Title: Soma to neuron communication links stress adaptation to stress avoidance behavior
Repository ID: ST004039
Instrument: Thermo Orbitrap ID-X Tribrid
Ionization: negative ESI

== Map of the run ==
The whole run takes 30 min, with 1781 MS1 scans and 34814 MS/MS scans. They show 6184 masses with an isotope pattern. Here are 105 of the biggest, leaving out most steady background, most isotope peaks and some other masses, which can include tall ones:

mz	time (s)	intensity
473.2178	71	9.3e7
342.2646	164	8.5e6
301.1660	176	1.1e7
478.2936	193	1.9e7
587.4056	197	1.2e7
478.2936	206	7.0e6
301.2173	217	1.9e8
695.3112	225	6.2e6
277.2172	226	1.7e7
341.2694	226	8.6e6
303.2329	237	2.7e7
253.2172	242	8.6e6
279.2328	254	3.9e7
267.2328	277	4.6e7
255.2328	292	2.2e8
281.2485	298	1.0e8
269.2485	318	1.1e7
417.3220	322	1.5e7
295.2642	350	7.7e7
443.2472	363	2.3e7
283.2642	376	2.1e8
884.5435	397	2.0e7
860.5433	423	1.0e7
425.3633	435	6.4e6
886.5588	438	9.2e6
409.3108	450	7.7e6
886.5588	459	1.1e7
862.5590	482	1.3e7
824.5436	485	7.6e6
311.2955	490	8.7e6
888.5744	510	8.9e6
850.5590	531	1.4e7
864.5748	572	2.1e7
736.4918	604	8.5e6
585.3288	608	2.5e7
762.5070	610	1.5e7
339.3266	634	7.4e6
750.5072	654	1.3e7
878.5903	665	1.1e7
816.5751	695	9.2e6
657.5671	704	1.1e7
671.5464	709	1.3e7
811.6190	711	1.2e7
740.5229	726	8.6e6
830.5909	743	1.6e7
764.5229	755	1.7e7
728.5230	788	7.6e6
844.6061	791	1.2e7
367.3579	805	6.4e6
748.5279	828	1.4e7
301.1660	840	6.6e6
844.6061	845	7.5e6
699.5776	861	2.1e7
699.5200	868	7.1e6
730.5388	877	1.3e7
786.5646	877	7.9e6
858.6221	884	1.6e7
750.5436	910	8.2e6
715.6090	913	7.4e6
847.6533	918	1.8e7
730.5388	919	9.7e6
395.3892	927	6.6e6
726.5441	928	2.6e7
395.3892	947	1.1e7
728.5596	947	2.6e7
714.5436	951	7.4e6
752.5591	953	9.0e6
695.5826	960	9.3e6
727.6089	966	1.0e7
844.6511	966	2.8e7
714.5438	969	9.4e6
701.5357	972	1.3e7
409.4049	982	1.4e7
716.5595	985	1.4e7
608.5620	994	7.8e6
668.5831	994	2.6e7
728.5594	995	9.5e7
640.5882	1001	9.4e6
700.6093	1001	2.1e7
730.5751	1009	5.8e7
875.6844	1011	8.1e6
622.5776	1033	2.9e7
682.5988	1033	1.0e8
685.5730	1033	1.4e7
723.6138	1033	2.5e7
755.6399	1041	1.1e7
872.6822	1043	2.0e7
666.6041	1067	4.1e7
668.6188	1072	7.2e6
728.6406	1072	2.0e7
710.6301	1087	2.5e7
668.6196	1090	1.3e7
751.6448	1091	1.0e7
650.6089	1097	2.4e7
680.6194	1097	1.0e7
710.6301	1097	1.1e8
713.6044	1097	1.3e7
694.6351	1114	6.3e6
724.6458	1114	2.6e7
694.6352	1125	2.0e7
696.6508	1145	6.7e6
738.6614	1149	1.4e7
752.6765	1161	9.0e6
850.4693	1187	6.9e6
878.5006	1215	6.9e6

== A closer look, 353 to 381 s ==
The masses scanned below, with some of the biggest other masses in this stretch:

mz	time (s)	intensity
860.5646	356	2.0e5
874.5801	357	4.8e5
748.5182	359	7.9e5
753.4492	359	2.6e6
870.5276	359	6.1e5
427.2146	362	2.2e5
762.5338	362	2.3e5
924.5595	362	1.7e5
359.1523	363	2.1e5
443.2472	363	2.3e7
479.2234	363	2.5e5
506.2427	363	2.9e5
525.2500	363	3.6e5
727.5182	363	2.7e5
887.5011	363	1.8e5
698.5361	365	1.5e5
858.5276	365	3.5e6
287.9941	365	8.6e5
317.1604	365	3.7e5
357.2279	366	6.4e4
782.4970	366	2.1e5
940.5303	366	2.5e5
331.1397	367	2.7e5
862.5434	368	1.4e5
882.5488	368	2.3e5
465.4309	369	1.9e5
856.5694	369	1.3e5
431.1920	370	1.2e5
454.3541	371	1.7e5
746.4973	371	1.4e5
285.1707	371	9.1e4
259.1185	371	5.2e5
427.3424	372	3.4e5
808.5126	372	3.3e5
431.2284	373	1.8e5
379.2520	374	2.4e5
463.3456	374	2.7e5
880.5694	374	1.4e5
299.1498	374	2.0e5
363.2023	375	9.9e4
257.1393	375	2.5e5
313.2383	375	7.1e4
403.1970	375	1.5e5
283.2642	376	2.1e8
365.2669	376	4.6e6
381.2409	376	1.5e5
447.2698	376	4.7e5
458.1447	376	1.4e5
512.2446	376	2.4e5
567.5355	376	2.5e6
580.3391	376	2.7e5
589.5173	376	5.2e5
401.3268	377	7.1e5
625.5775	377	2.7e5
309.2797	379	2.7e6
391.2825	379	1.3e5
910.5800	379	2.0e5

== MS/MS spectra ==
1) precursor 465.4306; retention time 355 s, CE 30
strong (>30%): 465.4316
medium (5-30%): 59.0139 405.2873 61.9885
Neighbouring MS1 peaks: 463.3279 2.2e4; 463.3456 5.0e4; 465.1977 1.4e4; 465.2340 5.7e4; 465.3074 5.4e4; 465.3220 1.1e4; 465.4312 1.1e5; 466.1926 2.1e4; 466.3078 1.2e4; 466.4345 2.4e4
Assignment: Ion formula probably C30H57O3-. Estimated probability 0.62. The spectrum may be mixed.
Peak formulas, by exact mass: 59.0139 = C2H3O2- | 465.4316 = precursor

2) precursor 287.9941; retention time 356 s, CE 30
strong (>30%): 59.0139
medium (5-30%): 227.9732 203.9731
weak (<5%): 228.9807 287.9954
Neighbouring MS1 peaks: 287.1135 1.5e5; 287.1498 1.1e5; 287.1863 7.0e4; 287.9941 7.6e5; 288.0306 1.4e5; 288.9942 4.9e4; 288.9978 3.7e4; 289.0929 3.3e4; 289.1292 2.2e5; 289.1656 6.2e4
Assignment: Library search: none. Candidate ion formulas, none certain: C8H8N3O5P2-, score 0.68. If right, neutral C8H9N3O5P2, [M-H]-. Assuming C8H8N3O5P2-: peaks explained: 227.9732 C6H4N3O3P2-, 203.9731 C4H4N3O3P2-, 59.0139 C2H3O2-. Neutral losses: C2H4O2 to 227.9732.

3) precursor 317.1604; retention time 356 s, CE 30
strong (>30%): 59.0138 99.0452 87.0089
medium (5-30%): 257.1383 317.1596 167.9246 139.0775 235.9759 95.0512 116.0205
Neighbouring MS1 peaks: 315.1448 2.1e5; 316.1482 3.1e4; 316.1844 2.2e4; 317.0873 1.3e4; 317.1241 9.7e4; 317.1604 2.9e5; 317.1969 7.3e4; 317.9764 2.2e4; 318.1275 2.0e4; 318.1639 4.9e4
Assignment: Ion formula probably C15H25O7-. Estimated probability 0.69.
Peak formulas, by exact mass: 59.0138 = C2H3O2- | 87.0089 = C3H3O3- | 95.0512 = C6H7O- | 99.0452 = C5H7O2- | 317.1596 = precursor

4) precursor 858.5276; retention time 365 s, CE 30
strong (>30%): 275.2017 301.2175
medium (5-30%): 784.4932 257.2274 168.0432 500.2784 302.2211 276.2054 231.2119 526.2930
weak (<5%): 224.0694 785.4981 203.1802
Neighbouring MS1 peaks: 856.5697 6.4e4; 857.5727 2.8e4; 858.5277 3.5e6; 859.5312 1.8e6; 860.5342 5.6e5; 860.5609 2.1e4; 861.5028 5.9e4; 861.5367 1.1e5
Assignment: Lipid: PC 18:4_20:5 (C46H74NO8P, [M+CH3COO]-). Double-bond positions are not determined.
Peak formulas, by exact mass: 168.0432 = C4H11NO4P- | 224.0694 = C7H15NO5P- | 231.2119 = C17H27- | 257.2274 = C19H29- | 275.2017 = C18H27O2- | 301.2175 = C20H29O2- | 500.2784 = C25H43NO7P- | 526.2930 = C27H45NO7P- | 784.4932 = C45H71NO8P-

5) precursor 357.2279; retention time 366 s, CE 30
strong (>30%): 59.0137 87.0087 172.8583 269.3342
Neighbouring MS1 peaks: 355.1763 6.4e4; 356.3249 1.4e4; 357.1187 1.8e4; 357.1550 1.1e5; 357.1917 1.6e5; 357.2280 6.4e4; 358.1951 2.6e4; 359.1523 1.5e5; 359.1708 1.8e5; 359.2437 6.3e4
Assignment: Ion formula C19H33O6-; adduct and structure open. Estimated probability 0.97.
Peak formulas, by exact mass: 59.0137 = C2H3O2- | 87.0087 = C3H3O3-

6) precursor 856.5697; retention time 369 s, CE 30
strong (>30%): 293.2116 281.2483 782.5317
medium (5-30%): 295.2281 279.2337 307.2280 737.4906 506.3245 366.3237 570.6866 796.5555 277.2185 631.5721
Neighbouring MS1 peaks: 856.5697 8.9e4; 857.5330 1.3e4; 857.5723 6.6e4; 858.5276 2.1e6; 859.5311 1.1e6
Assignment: Lipid PC 36:4;O (C44H80NO9P, [M+CH3COO]-); chains and positions are not fixed. Estimated probability 0.94.
Peak formulas, by exact mass: 279.2337 = C18H31O2- | 281.2483 = C18H33O2- | 293.2116 = C18H29O3- | 295.2281 = C18H31O3- | 307.2280 = C19H31O3- | 506.3245 = C25H49NO7P- | 737.4906 = C45H70O6P- | 782.5317 = C43H77NO9P-

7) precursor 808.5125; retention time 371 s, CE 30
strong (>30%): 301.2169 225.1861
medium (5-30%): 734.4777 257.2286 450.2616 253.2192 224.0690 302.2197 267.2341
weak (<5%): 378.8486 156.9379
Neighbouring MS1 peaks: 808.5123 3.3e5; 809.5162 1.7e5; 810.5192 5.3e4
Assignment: Level 3: PC 14:1_20:5 | C42H72NO8P | [M+CH3COO]-. Chain lengths come from the fragments; sn-positions and double-bond positions are open.
Peak formulas, by exact mass: 224.0690 = C7H15NO5P- | 225.1861 = C14H25O2- | 301.2169 = C20H29O2- | 450.2616 = C21H41NO7P- | 734.4777 = C41H69NO8P-

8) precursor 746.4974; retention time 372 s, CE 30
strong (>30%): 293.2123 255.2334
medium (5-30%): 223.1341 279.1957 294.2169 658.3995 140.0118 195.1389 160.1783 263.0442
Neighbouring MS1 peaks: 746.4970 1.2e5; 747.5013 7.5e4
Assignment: Lipid PE 34:2;O2 (C39H74NO10P, [M-H]-); chains and positions are not fixed. Estimated probability 0.97.
Peak formulas, by exact mass: 140.0118 = C2H7NO4P- | 195.1389 = C12H19O2- | 223.1341 = C13H19O3- | 255.2334 = C16H31O2- | 279.1957 = C17H27O3- | 293.2123 = C18H29O3-

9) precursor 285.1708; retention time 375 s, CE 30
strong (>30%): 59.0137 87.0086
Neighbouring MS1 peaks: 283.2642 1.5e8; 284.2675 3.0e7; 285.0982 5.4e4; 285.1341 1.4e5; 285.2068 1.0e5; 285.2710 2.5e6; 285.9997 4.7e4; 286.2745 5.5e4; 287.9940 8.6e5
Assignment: Ion formula C15H25O5-; adduct and structure open. Estimated probability 0.93.
Peak formulas, by exact mass: 59.0137 = C2H3O2- | 87.0086 = C3H3O3-

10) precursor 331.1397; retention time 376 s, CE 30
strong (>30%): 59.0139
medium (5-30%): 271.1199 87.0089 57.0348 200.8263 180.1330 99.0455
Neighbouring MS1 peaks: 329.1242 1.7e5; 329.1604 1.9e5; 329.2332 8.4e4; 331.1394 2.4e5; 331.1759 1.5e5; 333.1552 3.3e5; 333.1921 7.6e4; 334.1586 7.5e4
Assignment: Ion formula C15H23O8-; adduct and structure open. Estimated probability 0.99.
Peak formulas, by exact mass: 57.0348 = C3H5O- | 59.0139 = C2H3O2- | 87.0089 = C3H3O3- | 99.0455 = C5H7O2-

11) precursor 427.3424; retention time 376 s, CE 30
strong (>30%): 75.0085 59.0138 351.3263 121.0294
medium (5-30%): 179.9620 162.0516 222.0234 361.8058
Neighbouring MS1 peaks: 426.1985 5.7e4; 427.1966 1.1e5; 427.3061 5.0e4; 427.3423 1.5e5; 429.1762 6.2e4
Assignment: Ion formula C25H47O5-; adduct and structure open. Another ion of the same compound would help confirm this. Estimated probability 0.94.
Peak formulas, by exact mass: 59.0138 = C2H3O2- | 75.0085 = C2H3O3- | 121.0294 = C7H5O2- | 351.3263 = C23H43O2-

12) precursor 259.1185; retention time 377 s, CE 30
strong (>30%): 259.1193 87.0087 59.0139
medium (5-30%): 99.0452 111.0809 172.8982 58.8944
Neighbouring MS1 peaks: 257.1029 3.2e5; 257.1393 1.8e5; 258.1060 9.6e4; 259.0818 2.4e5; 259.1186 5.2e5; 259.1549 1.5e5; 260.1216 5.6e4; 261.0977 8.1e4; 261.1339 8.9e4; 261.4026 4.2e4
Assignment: Ion formula C12H19O6-; adduct and structure open. Estimated probability 1.00.
Peak formulas, by exact mass: 59.0139 = C2H3O2- | 87.0087 = C3H3O3- | 99.0452 = C5H7O2- | 111.0809 = C7H11O- | 259.1193 = precursor

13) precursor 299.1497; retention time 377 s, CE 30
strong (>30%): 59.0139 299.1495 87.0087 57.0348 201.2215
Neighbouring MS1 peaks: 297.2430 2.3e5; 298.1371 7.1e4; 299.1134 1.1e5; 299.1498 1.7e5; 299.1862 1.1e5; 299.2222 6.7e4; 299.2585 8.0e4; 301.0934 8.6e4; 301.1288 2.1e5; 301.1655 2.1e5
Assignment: Ion formula C15H23O6-; adduct and structure open. Estimated probability 0.90.
Peak formulas, by exact mass: 57.0348 = C3H5O- | 59.0139 = C2H3O2- | 87.0087 = C3H3O3- | 299.1495 = precursor

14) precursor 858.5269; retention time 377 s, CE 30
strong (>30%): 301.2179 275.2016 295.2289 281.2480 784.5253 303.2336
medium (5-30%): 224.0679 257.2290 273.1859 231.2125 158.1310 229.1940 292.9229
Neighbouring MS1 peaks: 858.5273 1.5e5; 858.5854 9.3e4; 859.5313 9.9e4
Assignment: Probably PC 40:9;O2, C48H78NO10P, as [M-H]-. Estimated probability 0.85.
Peak formulas, by exact mass: 231.2125 = C17H27- | 273.1859 = C18H25O2- | 275.2016 = C18H27O2- | 281.2480 = C18H33O2- | 301.2179 = C20H29O2- | 303.2336 = C20H31O2-

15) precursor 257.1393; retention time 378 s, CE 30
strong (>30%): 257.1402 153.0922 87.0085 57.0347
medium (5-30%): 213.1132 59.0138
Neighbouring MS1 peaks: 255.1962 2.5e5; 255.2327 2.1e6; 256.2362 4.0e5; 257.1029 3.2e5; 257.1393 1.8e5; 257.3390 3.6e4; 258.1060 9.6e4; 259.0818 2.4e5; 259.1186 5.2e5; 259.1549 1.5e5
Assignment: Ion formula C13H21O5-; adduct and structure open. Estimated probability 0.96.
Peak formulas, by exact mass: 57.0347 = C3H5O- | 59.0138 = C2H3O2- | 87.0085 = C3H3O3- | 153.0922 = C9H13O2- | 213.1132 = C11H17O4- | 257.1402 = precursor

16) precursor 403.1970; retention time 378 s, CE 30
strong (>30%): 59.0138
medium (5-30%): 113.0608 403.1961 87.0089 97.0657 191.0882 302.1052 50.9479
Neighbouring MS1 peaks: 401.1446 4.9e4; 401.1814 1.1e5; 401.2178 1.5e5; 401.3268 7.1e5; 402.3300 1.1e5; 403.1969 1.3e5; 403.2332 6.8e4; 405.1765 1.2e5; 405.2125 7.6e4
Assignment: Ion formula C19H31O9-; adduct and structure open. Estimated probability 0.99.
Peak formulas, by exact mass: 59.0138 = C2H3O2- | 87.0089 = C3H3O3- | 97.0657 = C6H9O- | 113.0608 = C6H9O2- | 403.1961 = precursor

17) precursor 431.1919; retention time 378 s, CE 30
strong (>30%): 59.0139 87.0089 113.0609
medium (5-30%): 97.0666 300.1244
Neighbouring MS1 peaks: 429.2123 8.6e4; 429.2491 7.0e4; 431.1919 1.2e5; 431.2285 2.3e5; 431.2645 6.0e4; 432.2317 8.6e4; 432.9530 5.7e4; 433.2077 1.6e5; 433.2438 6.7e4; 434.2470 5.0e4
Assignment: Ion formula C20H31O10-; adduct and structure open. Estimated probability 0.90.
Peak formulas, by exact mass: 59.0139 = C2H3O2- | 87.0089 = C3H3O3- | 97.0666 = C6H9O- | 113.0609 = C6H9O2-

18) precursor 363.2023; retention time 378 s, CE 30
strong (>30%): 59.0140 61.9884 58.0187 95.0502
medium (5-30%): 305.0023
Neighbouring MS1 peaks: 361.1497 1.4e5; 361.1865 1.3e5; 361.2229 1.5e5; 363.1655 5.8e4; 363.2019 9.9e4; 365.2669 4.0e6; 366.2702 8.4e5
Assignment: Ion formula probably C17H31O8-. This scan alone may not settle the call. Estimated probability 0.85.
Peak formulas, by exact mass: 59.0140 = C2H3O2- | 95.0502 = C6H7O-

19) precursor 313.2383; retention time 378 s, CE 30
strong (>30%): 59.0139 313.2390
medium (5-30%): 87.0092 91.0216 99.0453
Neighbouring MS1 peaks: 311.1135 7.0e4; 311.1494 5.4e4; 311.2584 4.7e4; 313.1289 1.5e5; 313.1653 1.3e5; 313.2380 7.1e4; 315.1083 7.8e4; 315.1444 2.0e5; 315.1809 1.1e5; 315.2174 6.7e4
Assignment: Ion formula probably C18H33O4-. Estimated probability 0.57. The spectrum may be mixed.
Peak formulas, by exact mass: 59.0139 = C2H3O2- | 87.0092 = C3H3O3- | 99.0453 = C5H7O2- | 313.2390 = precursor

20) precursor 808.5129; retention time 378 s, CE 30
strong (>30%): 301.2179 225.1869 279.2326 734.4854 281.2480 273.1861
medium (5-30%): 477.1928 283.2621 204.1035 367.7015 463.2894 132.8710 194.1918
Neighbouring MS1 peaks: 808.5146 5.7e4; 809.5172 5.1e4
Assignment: Ion formula probably C44H75NO10P-. Estimated probability 0.88.
Peak formulas, by exact mass: 194.1918 = C13H24N- | 204.1035 = C12H14NO2- | 225.1869 = C14H25O2- | 273.1861 = C18H25O2- | 279.2326 = C18H31O2- | 281.2480 = C18H33O2- | 301.2179 = C20H29O2- | 477.1928 = C24H32NO7P-•

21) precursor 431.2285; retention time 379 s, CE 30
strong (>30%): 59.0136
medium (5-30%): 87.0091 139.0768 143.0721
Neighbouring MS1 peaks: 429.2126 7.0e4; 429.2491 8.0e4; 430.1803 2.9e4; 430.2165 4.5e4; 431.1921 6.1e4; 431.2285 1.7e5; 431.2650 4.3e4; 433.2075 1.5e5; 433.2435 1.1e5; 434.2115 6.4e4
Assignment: Ion formula C21H35O9-; adduct and structure open. Estimated probability 0.96.
Peak formulas, by exact mass: 59.0136 = C2H3O2- | 87.0091 = C3H3O3- | 139.0768 = C8H11O2- | 143.0721 = C7H11O3-

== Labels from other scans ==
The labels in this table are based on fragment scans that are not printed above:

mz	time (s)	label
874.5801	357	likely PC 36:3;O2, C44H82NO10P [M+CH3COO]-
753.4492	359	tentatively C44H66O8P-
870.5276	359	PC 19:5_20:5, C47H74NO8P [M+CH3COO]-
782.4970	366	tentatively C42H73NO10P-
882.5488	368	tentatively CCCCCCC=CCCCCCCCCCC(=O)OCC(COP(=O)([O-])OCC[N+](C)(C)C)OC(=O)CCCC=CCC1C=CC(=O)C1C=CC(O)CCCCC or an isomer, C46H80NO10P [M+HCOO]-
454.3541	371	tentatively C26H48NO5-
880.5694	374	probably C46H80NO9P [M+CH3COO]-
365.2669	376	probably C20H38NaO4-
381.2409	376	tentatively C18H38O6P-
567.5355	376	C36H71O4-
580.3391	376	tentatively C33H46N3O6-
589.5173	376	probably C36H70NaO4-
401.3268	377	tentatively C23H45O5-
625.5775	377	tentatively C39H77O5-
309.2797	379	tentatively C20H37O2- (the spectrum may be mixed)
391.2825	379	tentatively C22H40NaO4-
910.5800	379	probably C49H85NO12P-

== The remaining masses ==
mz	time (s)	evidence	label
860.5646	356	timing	probably [M+HCOO]- of the molecule that gives 874.5801 (likely PC 36:3;O2)
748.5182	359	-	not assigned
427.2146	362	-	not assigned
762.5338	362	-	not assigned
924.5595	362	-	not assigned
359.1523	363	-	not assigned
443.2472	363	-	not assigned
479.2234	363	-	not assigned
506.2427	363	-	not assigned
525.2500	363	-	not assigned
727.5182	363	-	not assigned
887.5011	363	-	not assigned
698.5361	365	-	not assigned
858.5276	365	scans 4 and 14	PC 18:4_20:5, C46H74NO8P [M+CH3COO]-
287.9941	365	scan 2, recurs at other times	not assigned (perhaps background, or a peak's tail)
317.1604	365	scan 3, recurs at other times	tentatively C15H25O7- (perhaps background, or a peak's tail)
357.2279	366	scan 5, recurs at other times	C19H33O6- (perhaps background, or a peak's tail)
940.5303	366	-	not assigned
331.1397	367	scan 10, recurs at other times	C15H23O8- (perhaps background, or a peak's tail)
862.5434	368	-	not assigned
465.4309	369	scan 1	tentatively C30H57O3- (the spectrum may be mixed)
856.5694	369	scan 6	PC 36:4;O, C44H80NO9P [M+CH3COO]-
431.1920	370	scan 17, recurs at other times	C20H31O10- (perhaps background, or a peak's tail)
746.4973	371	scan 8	PE 34:2;O2, C39H74NO10P [M-H]-
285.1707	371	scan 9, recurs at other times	C15H25O5- (perhaps background, or a peak's tail)
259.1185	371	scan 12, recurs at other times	C12H19O6- (perhaps background, or a peak's tail)
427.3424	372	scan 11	probably C25H47O5-
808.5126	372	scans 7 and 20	PC 14:1_20:5, C42H72NO8P [M+CH3COO]-
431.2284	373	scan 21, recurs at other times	C21H35O9- (perhaps background, or a peak's tail)
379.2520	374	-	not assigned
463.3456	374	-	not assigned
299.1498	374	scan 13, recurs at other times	C15H23O6- (perhaps background, or a peak's tail)
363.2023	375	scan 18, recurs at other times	tentatively C17H31O8- (perhaps background, or a peak's tail)
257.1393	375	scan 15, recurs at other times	C13H21O5- (perhaps background, or a peak's tail)
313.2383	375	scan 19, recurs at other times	tentatively C18H33O4- (the spectrum may be mixed) (perhaps background, or a peak's tail)
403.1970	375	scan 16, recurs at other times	C19H31O9- (perhaps background, or a peak's tail)
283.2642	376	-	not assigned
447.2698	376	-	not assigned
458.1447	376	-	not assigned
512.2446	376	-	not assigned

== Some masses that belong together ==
- At 357 s, 2 masses probably come from one molecule, likely PC 36:3;O2 (C44H82NO10P): 874.5801 [M+CH3COO]- and 860.5646 [M+HCOO]-.